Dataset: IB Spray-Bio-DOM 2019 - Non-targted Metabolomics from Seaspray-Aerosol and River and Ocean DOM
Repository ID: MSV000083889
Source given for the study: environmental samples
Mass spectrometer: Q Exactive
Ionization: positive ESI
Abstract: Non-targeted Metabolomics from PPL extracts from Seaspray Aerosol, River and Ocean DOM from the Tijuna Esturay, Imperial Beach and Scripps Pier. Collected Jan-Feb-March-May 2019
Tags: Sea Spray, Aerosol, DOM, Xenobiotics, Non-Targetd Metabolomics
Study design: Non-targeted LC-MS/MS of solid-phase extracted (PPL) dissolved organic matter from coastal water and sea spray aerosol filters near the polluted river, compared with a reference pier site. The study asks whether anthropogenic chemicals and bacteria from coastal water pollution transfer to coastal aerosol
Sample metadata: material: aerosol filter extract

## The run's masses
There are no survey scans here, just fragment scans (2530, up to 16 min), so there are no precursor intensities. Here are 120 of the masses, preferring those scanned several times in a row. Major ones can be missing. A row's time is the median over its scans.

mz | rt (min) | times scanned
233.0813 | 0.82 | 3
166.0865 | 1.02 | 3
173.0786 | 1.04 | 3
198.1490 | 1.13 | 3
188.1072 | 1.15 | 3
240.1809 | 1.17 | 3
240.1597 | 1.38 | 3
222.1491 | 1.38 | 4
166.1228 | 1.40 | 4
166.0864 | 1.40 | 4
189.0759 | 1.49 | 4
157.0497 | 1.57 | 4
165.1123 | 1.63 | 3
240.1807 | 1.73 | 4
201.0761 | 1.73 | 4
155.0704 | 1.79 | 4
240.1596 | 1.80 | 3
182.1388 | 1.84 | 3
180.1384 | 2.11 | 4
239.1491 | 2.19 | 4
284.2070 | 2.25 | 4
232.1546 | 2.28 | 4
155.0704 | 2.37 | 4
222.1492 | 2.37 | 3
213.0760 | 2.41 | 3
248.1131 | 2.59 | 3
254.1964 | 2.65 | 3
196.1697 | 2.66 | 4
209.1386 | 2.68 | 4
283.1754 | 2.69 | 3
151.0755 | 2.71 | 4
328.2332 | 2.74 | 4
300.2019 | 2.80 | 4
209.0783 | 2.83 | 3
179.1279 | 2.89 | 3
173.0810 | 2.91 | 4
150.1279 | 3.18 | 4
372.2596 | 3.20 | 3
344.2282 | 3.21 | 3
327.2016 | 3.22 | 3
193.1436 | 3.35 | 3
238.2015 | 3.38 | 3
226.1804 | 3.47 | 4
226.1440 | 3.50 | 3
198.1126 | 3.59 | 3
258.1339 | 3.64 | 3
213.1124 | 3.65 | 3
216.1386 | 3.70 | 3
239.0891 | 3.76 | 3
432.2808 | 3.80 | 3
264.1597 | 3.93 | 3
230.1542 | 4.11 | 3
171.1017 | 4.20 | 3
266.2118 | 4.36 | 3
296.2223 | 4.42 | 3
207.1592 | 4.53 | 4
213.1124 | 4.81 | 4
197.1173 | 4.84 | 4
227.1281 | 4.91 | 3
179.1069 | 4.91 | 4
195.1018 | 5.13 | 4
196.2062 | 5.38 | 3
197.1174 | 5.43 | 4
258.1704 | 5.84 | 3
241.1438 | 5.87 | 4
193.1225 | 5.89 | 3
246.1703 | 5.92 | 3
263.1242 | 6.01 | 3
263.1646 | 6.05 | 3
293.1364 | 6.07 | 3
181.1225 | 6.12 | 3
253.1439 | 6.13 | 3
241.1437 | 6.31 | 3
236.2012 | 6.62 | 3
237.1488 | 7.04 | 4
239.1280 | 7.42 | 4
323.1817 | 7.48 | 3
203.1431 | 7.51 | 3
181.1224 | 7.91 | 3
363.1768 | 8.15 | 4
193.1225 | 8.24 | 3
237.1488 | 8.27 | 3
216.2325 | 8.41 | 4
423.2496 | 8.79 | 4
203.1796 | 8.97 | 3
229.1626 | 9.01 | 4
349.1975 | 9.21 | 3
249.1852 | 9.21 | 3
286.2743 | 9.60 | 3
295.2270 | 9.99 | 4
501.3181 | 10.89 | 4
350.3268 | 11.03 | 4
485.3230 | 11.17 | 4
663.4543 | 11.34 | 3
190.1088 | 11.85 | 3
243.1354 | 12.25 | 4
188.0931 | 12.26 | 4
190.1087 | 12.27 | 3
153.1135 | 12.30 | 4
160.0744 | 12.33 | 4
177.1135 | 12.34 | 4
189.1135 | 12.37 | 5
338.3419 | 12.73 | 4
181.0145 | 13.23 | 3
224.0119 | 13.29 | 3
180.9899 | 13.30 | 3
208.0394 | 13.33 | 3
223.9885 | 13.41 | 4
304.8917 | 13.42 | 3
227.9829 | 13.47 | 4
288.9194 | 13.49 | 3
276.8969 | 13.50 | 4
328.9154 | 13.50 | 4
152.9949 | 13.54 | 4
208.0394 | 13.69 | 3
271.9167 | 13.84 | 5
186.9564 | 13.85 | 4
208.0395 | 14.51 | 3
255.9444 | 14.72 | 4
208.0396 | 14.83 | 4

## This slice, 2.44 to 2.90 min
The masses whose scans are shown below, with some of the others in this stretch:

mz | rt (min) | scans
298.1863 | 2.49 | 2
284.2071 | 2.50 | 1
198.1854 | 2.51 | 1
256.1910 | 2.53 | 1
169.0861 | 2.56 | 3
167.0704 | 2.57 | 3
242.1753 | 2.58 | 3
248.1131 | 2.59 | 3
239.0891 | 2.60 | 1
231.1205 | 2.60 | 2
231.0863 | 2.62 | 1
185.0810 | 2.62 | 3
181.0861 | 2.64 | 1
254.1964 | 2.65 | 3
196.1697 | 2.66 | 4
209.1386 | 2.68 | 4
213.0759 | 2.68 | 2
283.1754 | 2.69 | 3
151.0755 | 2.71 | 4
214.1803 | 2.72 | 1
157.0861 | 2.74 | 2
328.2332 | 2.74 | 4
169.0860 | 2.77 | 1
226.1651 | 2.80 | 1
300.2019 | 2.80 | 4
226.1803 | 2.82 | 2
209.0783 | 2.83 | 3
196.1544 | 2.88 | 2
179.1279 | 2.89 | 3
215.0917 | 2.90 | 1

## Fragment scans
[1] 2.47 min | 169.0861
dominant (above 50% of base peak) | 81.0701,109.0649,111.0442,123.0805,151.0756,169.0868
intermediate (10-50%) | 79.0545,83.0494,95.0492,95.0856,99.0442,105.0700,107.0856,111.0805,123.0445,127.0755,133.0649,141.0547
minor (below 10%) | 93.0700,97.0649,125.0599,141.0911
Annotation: The ion is C9H13O3+. Confidence 1.00.
Fragment ions: 169.0868: C9H13O3+ (precursor); 151.0756: C9H11O2+ (loss of H2O); 141.0911: C8H13O2+ (loss of CO); 141.0547: C7H9O3+ (loss of C2H4); 133.0649: C9H9O+ (loss of 2 H2O); 127.0755: C7H11O2+ (loss of C2H2O); 125.0599: C7H9O2+ (loss of C2H4O); 123.0445: C7H7O2+ (loss of C2H6O); 111.0805: C7H11O+ (loss of C2H2O2); 111.0442: C6H7O2+ (loss of C3H6O); 109.0649: C7H9O+ (loss of C2H4O2); 107.0856: C8H11+ (loss of CH2O3); 105.0700: C8H9+ (loss of CH2O2 + H2O); 99.0442: C5H7O2+ (loss of C4H6O); 97.0649: C6H9O+ (loss of C3H4O2); 95.0856: C7H11+ (loss of C2H2O3); 95.0492: C6H7O+ (loss of C3H6O2); 93.0700: C7H9+ (loss of C2H4O3); 83.0494: C5H7O+ (loss of C4H6O2); 81.0701: C6H9+ (loss of C3H4O3); 79.0545: C6H7+ (loss of C3H6O3)
Structure candidates for C9H12O3 [M+H]+, most likely first: 3-methyl-2-(3-oxobutyl)-2H-furan-5-one, CC(=O)CCC1OC(=O)C=C1C (16%); Epoxyoxophorone, CC1(C)CC(=O)C2OC2(C)C1=O (4%); 2-(3-oxobutyl)cyclopentane-1,3-dione, CC(=O)CCC1C(=O)CCC1=O (3%); CC(=O)CCC1=C(C)COC1=O (in silico) (3%); something else (74%)

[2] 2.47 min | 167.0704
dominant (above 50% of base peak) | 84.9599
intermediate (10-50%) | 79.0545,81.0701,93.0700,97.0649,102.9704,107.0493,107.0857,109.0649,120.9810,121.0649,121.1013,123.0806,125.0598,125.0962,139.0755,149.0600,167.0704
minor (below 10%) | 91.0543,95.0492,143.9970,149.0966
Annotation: The ion is C9H11O3+. Confidence 1.00.
Fragment ions: 167.0704: C9H11O3+ (precursor); 149.0600: C9H9O2+ (loss of H2O); 139.0755: C8H11O2+ (loss of CO); 125.0598: C7H9O2+ (loss of C2H2O); 121.0649: C8H9O+ (loss of CH2O2); 109.0649: C7H9O+ (loss of C2H2O2); 107.0493: C7H7O+ (loss of C2H4O2); 97.0649: C6H9O+ (loss of C3H2O2); 95.0492: C6H7O+ (loss of C3H4O2); 93.0700: C7H9+ (loss of C2H2O3); 91.0543: C7H7+ (loss of C2H4O3); 81.0701: C6H9+ (loss of C3H2O3); 79.0545: C6H7+ (loss of C3H4O3)

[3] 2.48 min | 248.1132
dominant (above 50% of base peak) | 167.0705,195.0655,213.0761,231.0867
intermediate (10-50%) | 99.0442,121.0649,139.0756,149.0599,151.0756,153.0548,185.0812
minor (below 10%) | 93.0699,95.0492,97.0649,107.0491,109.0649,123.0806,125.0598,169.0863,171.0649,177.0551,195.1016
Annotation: Ion C10H18NO6+, likely [M+NH4]+ of C10H14O6; structure open. Confidence 0.98.
Fragment ions: 231.0867: C10H15O6+ (loss of NH3); 213.0761: C10H13O5+ (loss of H2O + NH3); 195.0655: C10H11O4+ (loss of 2 H2O + NH3); 185.0812: C9H13O4+ (loss of CH5NO2); 177.0551: C10H9O3+; 169.0863: C9H13O3+ (loss of CH5NO3); 167.0705: C9H11O3+; 153.0548: C8H9O3+; 151.0756: C9H11O2+; 149.0599: C9H9O2+; 139.0756: C8H11O2+; 125.0598: C7H9O2+; 121.0649: C8H9O+; 109.0649: C7H9O+; 107.0491: C7H7O+; 99.0442: C5H7O2+; 97.0649: C6H9O+; 93.0699: C7H9+

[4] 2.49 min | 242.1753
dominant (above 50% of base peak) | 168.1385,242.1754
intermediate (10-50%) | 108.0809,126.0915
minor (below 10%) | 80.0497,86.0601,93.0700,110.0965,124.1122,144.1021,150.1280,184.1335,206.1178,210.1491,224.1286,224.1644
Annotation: Ion C13H24NO3+, likely [M+H]+ of C13H23NO3; structure open. Confidence 0.95.
Fragment ions: 242.1754: C13H24NO3+ (precursor); 168.1385: C10H18NO+ (loss of C3H6O2); 150.1280: C10H16N+ (loss of C3H8O3); 126.0915: C7H12NO+; 108.0809: C7H10N+

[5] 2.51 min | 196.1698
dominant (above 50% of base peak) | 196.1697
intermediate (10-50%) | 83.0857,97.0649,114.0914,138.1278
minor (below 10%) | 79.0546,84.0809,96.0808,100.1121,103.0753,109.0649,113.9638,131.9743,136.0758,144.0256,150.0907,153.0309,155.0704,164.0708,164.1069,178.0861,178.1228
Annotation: The ion is C12H22NO+. Confidence 0.98.
Fragment ions: 196.1697: C12H22NO+ (precursor); 138.1278: C9H16N+ (loss of C3H6O); 114.0914: C6H12NO+ (loss of C6H10); 109.0649: C7H9O+ (loss of C5H13N); 100.1121: C6H14N+ (loss of C6H8O); 97.0649: C6H9O+ (loss of C6H13N); 96.0808: C6H10N+; 83.0857: C6H11+

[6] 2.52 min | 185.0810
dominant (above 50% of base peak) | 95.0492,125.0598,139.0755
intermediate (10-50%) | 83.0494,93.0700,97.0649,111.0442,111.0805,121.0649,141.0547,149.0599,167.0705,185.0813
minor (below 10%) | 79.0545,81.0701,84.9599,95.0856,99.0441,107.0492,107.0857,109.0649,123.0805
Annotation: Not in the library, but it fragments like Hydroxyphenyllactic acid (O=C(O)C(O)Cc1ccc(O)cc1) offset by +2.0157 = +H2. 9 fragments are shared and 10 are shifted. Formula C9H12O4, [M+H]+. The formula is firmer than the structure.
Fragment ions: 185.0813: C9H13O4+ (precursor); 167.0705: C9H11O3+ (loss of H2O); 149.0599: C9H9O2+ (loss of 2 H2O); 139.0755: C8H11O2+ (loss of CH2O2); 125.0598: C7H9O2+ (loss of C2H4O2); 121.0649: C8H9O+ (loss of CH2O2 + H2O); 111.0805: C7H11O+ (loss of C2H2O3); 109.0649: C7H9O+ (loss of C2H4O3); 107.0492: C7H7O+ (loss of C2H6O3); 97.0649: C6H9O+ (loss of C3H4O3); 95.0856: C7H11+ (loss of C2H2O4); 95.0492: C6H7O+ (loss of C3H6O3); 93.0700: C7H9+ (loss of C2H4O4); 81.0701: C6H9+; 79.0545: C6H7+

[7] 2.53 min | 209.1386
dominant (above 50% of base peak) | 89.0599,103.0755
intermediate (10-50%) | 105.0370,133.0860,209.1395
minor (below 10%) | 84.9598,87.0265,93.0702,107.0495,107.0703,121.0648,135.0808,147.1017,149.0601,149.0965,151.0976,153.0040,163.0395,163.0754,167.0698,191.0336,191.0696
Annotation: Likely COCCOCCOCCOCCO (C9H20O5, [M+H]+). Confidence 0.80. Likely class: Organooxygen compounds.
Fragment ions: 209.1395: C9H21O5+ (precursor); 151.0976: C6H15O4+ (loss of C3H6O); 147.1017: C7H15O3+ (loss of C2H6O2); 121.0648: C8H9O+; 107.0703: C4H11O3+; 103.0755: C5H11O2+; 89.0599: C4H9O2+
Structure candidates for C9H20O5 [M+H]+, most likely first: COCCOCCOCCOCCO (80%); something else (20%)

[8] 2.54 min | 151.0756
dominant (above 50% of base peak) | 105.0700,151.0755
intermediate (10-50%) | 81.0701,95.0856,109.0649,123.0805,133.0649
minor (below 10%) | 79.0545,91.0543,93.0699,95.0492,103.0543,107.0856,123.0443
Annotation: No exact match. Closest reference: 3,4-dihydroxyphenylglycol, OCC(O)c1ccc(O)c(O)c1 ([M+H-H2O]+ 153.0546), shifted by -1.9793 (+CH2 -O). (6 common, 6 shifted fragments) That gives C9H11O2+. The scaffold is a hypothesis.
Fragment ions: 151.0755: C9H11O2+ (precursor); 133.0649: C9H9O+ (loss of H2O); 123.0443: C7H7O2+ (loss of C2H4); 109.0649: C7H9O+ (loss of C2H2O); 107.0856: C8H11+ (loss of CO2); 105.0700: C8H9+ (loss of CH2O2); 95.0856: C7H11+ (loss of C2O2); 95.0492: C6H7O+ (loss of C3H4O); 93.0699: C7H9+ (loss of C2H2O2); 91.0543: C7H7+ (loss of C2H4O2); 81.0701: C6H9+ (loss of C3H2O2); 79.0545: C6H7+ (loss of C3H4O2)

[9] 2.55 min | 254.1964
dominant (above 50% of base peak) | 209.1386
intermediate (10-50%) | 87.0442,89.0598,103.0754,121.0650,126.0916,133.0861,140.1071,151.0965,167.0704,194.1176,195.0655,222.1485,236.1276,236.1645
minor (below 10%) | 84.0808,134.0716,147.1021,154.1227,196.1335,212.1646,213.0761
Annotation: Ion C11H28NO5+, likely [M+NH4]+ of C11H24O5; structure open. A better scan would help confirm this. Confidence 0.87.
Fragment ions: 209.1386: C9H21O5+ (loss of C2H7N); 154.1227: C9H16NO+; 151.0965: C6H15O4+; 121.0650: C8H9O+; 103.0754: C5H11O2+; 89.0598: C4H9O2+; 87.0442: C4H7O2+

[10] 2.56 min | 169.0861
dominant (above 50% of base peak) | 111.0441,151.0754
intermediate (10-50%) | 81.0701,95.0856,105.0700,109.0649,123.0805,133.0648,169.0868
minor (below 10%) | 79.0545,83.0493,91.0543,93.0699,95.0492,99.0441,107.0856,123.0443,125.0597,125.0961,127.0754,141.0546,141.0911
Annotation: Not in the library, but it fragments like Terrein (CC=CC1=CC(=O)C(O)C1O) offset by +14.0157 = +CH2. 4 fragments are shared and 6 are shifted. Likely C9H12O3, observed as [M+H]+. The link is tentative.
Fragment ions: 169.0868: C9H13O3+ (precursor); 151.0754: C9H11O2+ (loss of H2O); 141.0911: C8H13O2+ (loss of CO); 133.0648: C9H9O+ (loss of 2 H2O); 127.0754: C7H11O2+ (loss of C2H2O); 125.0597: C7H9O2+ (loss of C2H4O); 111.0441: C6H7O2+ (loss of C3H6O); 109.0649: C7H9O+ (loss of C2H4O2); 107.0856: C8H11+ (loss of CH2O3); 105.0700: C8H9+ (loss of CH2O2 + H2O); 95.0856: C7H11+ (loss of C2H2O3); 95.0492: C6H7O+ (loss of C3H6O2); 93.0699: C7H9+ (loss of C2H4O3); 91.0543: C7H7+ (loss of C2H6O3); 81.0701: C6H9+ (loss of C3H4O3); 79.0545: C6H7+ (loss of C3H6O3)

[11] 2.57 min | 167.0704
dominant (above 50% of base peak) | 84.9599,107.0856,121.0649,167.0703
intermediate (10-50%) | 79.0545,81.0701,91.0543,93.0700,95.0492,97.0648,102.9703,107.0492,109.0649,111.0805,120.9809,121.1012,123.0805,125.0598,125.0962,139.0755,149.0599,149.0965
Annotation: The ion is C9H11O3+. Confidence 1.00.
Fragment ions: 167.0703: C9H11O3+ (precursor); 149.0599: C9H9O2+ (loss of H2O); 139.0755: C8H11O2+ (loss of CO); 125.0598: C7H9O2+ (loss of C2H2O); 121.0649: C8H9O+ (loss of CH2O2); 111.0805: C7H11O+ (loss of C2O2); 109.0649: C7H9O+ (loss of C2H2O2); 107.0492: C7H7O+ (loss of C2H4O2); 97.0648: C6H9O+ (loss of C3H2O2); 95.0492: C6H7O+ (loss of C3H4O2); 93.0700: C7H9+ (loss of C2H2O3); 91.0543: C7H7+ (loss of C2H4O3); 81.0701: C6H9+ (loss of C3H2O3); 79.0545: C6H7+ (loss of C3H4O3)

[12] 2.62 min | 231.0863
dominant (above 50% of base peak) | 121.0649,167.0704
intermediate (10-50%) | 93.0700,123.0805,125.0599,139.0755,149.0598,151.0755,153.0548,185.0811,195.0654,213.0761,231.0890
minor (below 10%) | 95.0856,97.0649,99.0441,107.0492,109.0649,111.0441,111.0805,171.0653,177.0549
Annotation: Appears at about the same time as scan 3, and the two masses fit one molecule, C10H14O6, as [M+NH4]+ there and [M+H]+ here. The ion is then C10H15O6+.
Fragment ions: 231.0890: C10H15O6+ (precursor); 213.0761: C10H13O5+ (loss of H2O); 195.0654: C10H11O4+ (loss of 2 H2O); 185.0811: C9H13O4+ (loss of CH2O2); 177.0549: C10H9O3+ (loss of 3 H2O); 171.0653: C8H11O4+ (loss of C2H4O2); 167.0704: C9H11O3+ (loss of CH2O2 + H2O); 153.0548: C8H9O3+ (loss of C2H6O3); 151.0755: C9H11O2+ (loss of CH4O4); 149.0598: C9H9O2+; 139.0755: C8H11O2+ (loss of C2H4O4); 125.0599: C7H9O2+; 121.0649: C8H9O+; 111.0805: C7H11O+; 111.0441: C6H7O2+; 109.0649: C7H9O+; 107.0492: C7H7O+; 99.0441: C5H7O2+; 97.0649: C6H9O+; 95.0856: C7H11+; 93.0700: C7H9+

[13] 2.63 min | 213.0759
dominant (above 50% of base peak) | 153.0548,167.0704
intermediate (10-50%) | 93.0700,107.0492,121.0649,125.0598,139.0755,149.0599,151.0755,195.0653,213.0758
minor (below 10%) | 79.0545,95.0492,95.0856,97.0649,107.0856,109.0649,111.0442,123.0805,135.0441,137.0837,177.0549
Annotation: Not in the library, but it fragments like Hydroxyphenyllactic acid (O=C(O)C(O)Cc1ccc(O)cc1) offset by +30.0106 = +CH2O. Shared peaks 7, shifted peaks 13. Formula C10H12O5, [M+H]+. Treat the relationship as a lead only.
Fragment ions: 213.0758: C10H13O5+ (precursor); 195.0653: C10H11O4+ (loss of H2O); 177.0549: C10H9O3+ (loss of 2 H2O); 167.0704: C9H11O3+ (loss of CH2O2); 153.0548: C8H9O3+ (loss of C2H4O2); 149.0599: C9H9O2+ (loss of CH2O2 + H2O); 139.0755: C8H11O2+ (loss of C2H2O3); 135.0441: C8H7O2+ (loss of C2H6O3); 125.0598: C7H9O2+ (loss of C3H4O3); 121.0649: C8H9O+ (loss of C2H4O4); 109.0649: C7H9O+; 107.0492: C7H7O+; 97.0649: C6H9O+; 95.0856: C7H11+; 95.0492: C6H7O+; 93.0700: C7H9+; 79.0545: C6H7+

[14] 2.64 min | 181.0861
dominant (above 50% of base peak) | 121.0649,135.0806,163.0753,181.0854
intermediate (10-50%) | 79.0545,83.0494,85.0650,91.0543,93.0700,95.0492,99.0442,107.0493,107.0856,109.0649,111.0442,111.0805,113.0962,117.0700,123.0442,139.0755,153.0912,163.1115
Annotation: The ion is C10H13O3+. Possibly formed in the source. Confidence 1.00.
Fragment ions: 181.0854: C10H13O3+ (precursor); 163.0753: C10H11O2+ (loss of H2O); 153.0912: C9H13O2+ (loss of CO); 139.0755: C8H11O2+ (loss of C2H2O); 135.0806: C9H11O+ (loss of CH2O2); 123.0442: C7H7O2+ (loss of C3H6O); 121.0649: C8H9O+ (loss of C2H4O2); 117.0700: C9H9+ (loss of CH2O2 + H2O); 111.0805: C7H11O+ (loss of C3H2O2); 111.0442: C6H7O2+ (loss of C4H6O); 109.0649: C7H9O+ (loss of C3H4O2); 107.0856: C8H11+ (loss of C2H2O3); 107.0493: C7H7O+ (loss of C3H6O2); 99.0442: C5H7O2+ (loss of C5H6O); 95.0492: C6H7O+ (loss of C4H6O2); 93.0700: C7H9+ (loss of C3H4O3); 91.0543: C7H7+ (loss of C3H6O3); 85.0650: C5H9O+ (loss of C5H4O2); 83.0494: C5H7O+ (loss of C5H6O2); 79.0545: C6H7+

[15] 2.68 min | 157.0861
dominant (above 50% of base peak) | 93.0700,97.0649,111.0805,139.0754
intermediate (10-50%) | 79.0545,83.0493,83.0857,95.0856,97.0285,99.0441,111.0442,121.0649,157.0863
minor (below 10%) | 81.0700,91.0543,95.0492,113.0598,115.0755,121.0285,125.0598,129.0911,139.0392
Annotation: Ion C8H13O3+, likely [M+H]+ of C8H12O3; structure open. Confidence 0.90.
Fragment ions: 157.0863: C8H13O3+ (precursor); 139.0754: C8H11O2+ (loss of H2O); 121.0649: C8H9O+ (loss of 2 H2O); 115.0755: C6H11O2+ (loss of C2H2O); 111.0805: C7H11O+ (loss of CH2O2); 111.0442: C6H7O2+ (loss of C2H6O); 99.0441: C5H7O2+ (loss of C3H6O); 97.0649: C6H9O+ (loss of C2H4O2); 97.0285: C5H5O2+ (loss of C3H8O); 95.0856: C7H11+ (loss of CH2O3); 95.0492: C6H7O+ (loss of C2H6O2); 93.0700: C7H9+ (loss of CH2O2 + H2O); 91.0543: C7H7+; 83.0857: C6H11+ (loss of C2H2O3); 83.0493: C5H7O+ (loss of C3H6O2); 79.0545: C6H7+ (loss of C2H6O3)
Structure candidates for C8H12O3 [M+H]+, most likely first: 4-(3-oxobutyl)oxolan-2-one, CC(=O)CCC1COC(=O)C1 (14%); 5-(3-oxobutyl)oxolan-2-one, CC(=O)CCC1CCC(=O)O1 (7%); 5,5-dimethyl-3,3a,6,6a-tetrahydrofuro[3,2-b]furan-2-one, CC1(C)CC2OC(=O)CC2O1 (6%); something else (73%)

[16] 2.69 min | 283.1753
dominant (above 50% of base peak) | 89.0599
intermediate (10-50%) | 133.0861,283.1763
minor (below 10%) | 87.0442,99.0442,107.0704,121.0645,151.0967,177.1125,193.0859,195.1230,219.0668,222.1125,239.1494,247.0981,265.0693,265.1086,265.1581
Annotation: Hexaethylene glycol, C12H26O7, [M+H]+, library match (level 2). SMILES OCCOCCOCCOCCOCCOCCO. Compound class: Organic oxygen compounds / Organooxygen compounds.
Fragment ions: 283.1763: C12H27O7+ (precursor); 239.1494: C10H23O6+ (loss of C2H4O); 195.1230: C8H19O5+ (loss of C4H8O2); 177.1125: C8H17O4+; 151.0967: C6H15O4+; 89.0599: C4H9O2+; 87.0442: C4H7O2+

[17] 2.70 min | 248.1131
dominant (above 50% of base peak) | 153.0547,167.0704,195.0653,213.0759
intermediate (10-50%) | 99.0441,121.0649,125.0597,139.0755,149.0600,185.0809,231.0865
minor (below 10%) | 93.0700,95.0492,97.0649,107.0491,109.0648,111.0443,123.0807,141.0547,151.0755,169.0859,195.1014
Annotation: Ion C10H18NO6+, likely [M+NH4]+ of C10H14O6; structure open. Confidence 0.99.
Fragment ions: 231.0865: C10H15O6+ (loss of NH3); 213.0759: C10H13O5+ (loss of H2O + NH3); 195.0653: C10H11O4+ (loss of 2 H2O + NH3); 185.0809: C9H13O4+ (loss of CH5NO2); 169.0859: C9H13O3+ (loss of CH5NO3); 167.0704: C9H11O3+; 153.0547: C8H9O3+; 151.0755: C9H11O2+; 149.0600: C9H9O2+; 141.0547: C7H9O3+; 139.0755: C8H11O2+; 125.0597: C7H9O2+; 121.0649: C8H9O+; 111.0443: C6H7O2+; 109.0648: C7H9O+; 107.0491: C7H7O+; 99.0441: C5H7O2+; 95.0492: C6H7O+; 93.0700: C7H9+

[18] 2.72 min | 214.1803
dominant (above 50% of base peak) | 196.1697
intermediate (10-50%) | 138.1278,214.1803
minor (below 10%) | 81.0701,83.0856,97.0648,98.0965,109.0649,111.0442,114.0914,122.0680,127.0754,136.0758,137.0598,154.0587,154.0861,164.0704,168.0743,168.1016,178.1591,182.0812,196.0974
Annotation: Ion C12H24NO2+, likely [M+H]+ of C12H23NO2; structure open. Confidence 0.94.
Fragment ions: 214.1803: C12H24NO2+ (precursor); 196.1697: C12H22NO+ (loss of H2O); 138.1278: C9H16N+ (loss of C3H8O2)

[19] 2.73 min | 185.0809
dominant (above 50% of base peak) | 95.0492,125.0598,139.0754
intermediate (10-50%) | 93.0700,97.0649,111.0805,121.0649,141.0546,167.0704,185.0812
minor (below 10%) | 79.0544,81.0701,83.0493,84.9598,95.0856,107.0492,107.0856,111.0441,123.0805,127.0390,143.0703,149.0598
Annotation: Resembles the [M+H]+ spectrum of Hydroxyphenyllactic acid (O=C(O)C(O)Cc1ccc(O)cc1, m/z 183.0652); the precursor differs by +H2. (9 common, 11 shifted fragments) Formula C9H12O4, [M+H]+. Treat the relationship as a lead only.
Fragment ions: 185.0812: C9H13O4+ (precursor); 167.0704: C9H11O3+ (loss of H2O); 149.0598: C9H9O2+ (loss of 2 H2O); 139.0754: C8H11O2+ (loss of CH2O2); 125.0598: C7H9O2+ (loss of C2H4O2); 121.0649: C8H9O+ (loss of CH2O2 + H2O); 111.0805: C7H11O+ (loss of C2H2O3); 107.0492: C7H7O+ (loss of C2H6O3); 97.0649: C6H9O+ (loss of C3H4O3); 95.0856: C7H11+ (loss of C2H2O4); 95.0492: C6H7O+ (loss of C3H6O3); 93.0700: C7H9+ (loss of C2H4O4); 81.0701: C6H9+; 79.0544: C6H7+

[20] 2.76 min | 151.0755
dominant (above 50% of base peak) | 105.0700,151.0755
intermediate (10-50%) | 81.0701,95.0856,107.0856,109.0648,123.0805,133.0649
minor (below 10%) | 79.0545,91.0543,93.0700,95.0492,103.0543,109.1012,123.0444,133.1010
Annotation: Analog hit: 3,4-dihydroxyphenylglycol | OCC(O)c1ccc(O)c(O)c1 | [M+H-H2O]+ | delta -1.9793 | +CH2 -O. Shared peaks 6, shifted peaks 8. Ion formula C9H11O2+. The formula is firmer than the structure.
Fragment ions: 151.0755: C9H11O2+ (precursor); 133.0649: C9H9O+ (loss of H2O); 123.0444: C7H7O2+ (loss of C2H4); 109.0648: C7H9O+ (loss of C2H2O); 107.0856: C8H11+ (loss of CO2); 105.0700: C8H9+ (loss of CH2O2); 95.0856: C7H11+ (loss of C2O2); 95.0492: C6H7O+ (loss of C3H4O); 93.0700: C7H9+ (loss of C2H2O2); 91.0543: C7H7+ (loss of C2H4O2); 81.0701: C6H9+ (loss of C3H2O2); 79.0545: C6H7+ (loss of C3H4O2)

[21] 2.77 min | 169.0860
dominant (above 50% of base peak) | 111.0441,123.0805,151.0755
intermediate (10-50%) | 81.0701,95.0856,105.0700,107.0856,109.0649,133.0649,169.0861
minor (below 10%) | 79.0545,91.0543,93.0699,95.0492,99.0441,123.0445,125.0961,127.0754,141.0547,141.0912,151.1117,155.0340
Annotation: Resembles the [M+H]+ spectrum of Terrein (CC=CC1=CC(=O)C(O)C1O, m/z 155.0703); the precursor differs by +CH2. (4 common, 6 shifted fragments) Likely C9H12O3, observed as [M+H]+. The formula is firmer than the structure.
Fragment ions: 169.0861: C9H13O3+ (precursor); 151.0755: C9H11O2+ (loss of H2O); 141.0912: C8H13O2+ (loss of CO); 133.0649: C9H9O+ (loss of 2 H2O); 127.0754: C7H11O2+ (loss of C2H2O); 111.0441: C6H7O2+ (loss of C3H6O); 109.0649: C7H9O+ (loss of C2H4O2); 107.0856: C8H11+ (loss of CH2O3); 105.0700: C8H9+ (loss of CH2O2 + H2O); 95.0856: C7H11+ (loss of C2H2O3); 95.0492: C6H7O+ (loss of C3H6O2); 93.0699: C7H9+ (loss of C2H4O3); 91.0543: C7H7+ (loss of C2H6O3); 81.0701: C6H9+ (loss of C3H4O3); 79.0545: C6H7+ (loss of C3H6O3)

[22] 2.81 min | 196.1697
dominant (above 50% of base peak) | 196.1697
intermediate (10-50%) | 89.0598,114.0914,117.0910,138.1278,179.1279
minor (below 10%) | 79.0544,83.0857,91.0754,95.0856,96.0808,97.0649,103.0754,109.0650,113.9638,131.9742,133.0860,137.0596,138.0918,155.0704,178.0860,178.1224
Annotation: Elutes with scan 18, and together they fit one molecule, C12H23NO2, as [M+H]+ there and [M+H-H2O]+ here. So this ion is probably C12H22NO+.
Fragment ions: 196.1697: C12H22NO+ (precursor); 138.1278: C9H16N+ (loss of C3H6O); 114.0914: C6H12NO+ (loss of C6H10); 109.0650: C7H9O+ (loss of C5H13N); 97.0649: C6H9O+ (loss of C6H13N); 83.0857: C6H11+

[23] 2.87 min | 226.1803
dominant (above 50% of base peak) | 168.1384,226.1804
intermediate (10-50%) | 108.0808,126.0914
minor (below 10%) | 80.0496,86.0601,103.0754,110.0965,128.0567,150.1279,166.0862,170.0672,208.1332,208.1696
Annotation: Ion C13H24NO2+, likely [M+H]+ of C13H23NO2; structure open. Confidence 0.95.
Fragment ions: 226.1804: C13H24NO2+ (precursor); 168.1384: C10H18NO+ (loss of C3H6O); 150.1279: C10H16N+ (loss of C3H8O2); 126.0914: C7H12NO+; 108.0808: C7H10N+

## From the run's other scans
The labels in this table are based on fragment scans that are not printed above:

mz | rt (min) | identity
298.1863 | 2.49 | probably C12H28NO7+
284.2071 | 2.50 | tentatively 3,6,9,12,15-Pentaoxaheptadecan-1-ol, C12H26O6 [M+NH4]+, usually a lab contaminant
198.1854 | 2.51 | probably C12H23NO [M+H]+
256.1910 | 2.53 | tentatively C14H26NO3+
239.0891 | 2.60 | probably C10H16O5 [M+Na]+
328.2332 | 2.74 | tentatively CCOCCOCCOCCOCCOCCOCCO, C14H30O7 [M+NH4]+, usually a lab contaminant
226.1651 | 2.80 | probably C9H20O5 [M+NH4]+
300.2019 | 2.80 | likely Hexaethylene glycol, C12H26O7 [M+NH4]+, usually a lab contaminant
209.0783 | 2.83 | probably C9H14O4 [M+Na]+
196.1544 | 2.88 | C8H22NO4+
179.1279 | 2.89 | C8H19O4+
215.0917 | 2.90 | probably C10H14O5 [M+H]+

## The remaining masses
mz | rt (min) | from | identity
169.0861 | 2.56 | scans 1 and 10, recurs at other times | probably C9H12O3 [M+H]+ (perhaps background, or a peak's tail)
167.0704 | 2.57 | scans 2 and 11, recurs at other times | C9H11O3+ (perhaps background, or a peak's tail)
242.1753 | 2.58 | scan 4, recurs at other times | probably C13H23NO3 [M+H]+ (perhaps background, or a peak's tail)
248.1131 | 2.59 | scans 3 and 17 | probably C10H14O6 [M+NH4]+
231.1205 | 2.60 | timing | probably [M+Na]+ of the molecule that gives 209.1386 (likely COCCOCCOCCOCCO), usually a lab contaminant
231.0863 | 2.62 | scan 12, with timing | probably [M+H]+ of the molecule that gives 248.1131 (C10H14O6)
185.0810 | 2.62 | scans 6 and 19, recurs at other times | probably C9H12O4 [M+H]+ (perhaps background, or a peak's tail)
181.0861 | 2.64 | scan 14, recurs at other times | C10H13O3+ (perhaps background, or a peak's tail)
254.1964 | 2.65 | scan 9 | probably C11H24O5 [M+NH4]+
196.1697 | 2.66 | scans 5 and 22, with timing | probably [M+H-H2O]+ of the molecule that gives 214.1803 (C12H23NO2)
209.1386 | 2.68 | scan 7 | likely COCCOCCOCCOCCO, C9H20O5 [M+H]+, usually a lab contaminant
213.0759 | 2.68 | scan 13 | probably C10H12O5 [M+H]+
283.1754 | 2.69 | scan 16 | putatively Hexaethylene glycol, C12H26O7 [M+H]+, usually a lab contaminant
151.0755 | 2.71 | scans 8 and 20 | C9H11O2+
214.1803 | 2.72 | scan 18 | probably C12H23NO2 [M+H]+
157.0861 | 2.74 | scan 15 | probably C8H12O3 [M+H]+
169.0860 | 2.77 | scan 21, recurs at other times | probably C9H12O3 [M+H]+ (perhaps background, or a peak's tail)
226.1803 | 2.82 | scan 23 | probably C13H23NO2 [M+H]+

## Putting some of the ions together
- At 2.59 min, 2 masses probably come from one molecule, C10H14O6: 248.1131 [M+NH4]+ and 231.0863 [M+H]+.
- At 2.68 min, 2 masses probably come from one molecule, likely COCCOCCOCCOCCO (C9H20O5), usually a lab contaminant: 209.1386 [M+H]+ and 231.1205 [M+Na]+.
- At 2.72 min, 2 masses probably come from one molecule, C12H23NO2: 214.1803 [M+H]+ and 196.1697 [M+H-H2O]+.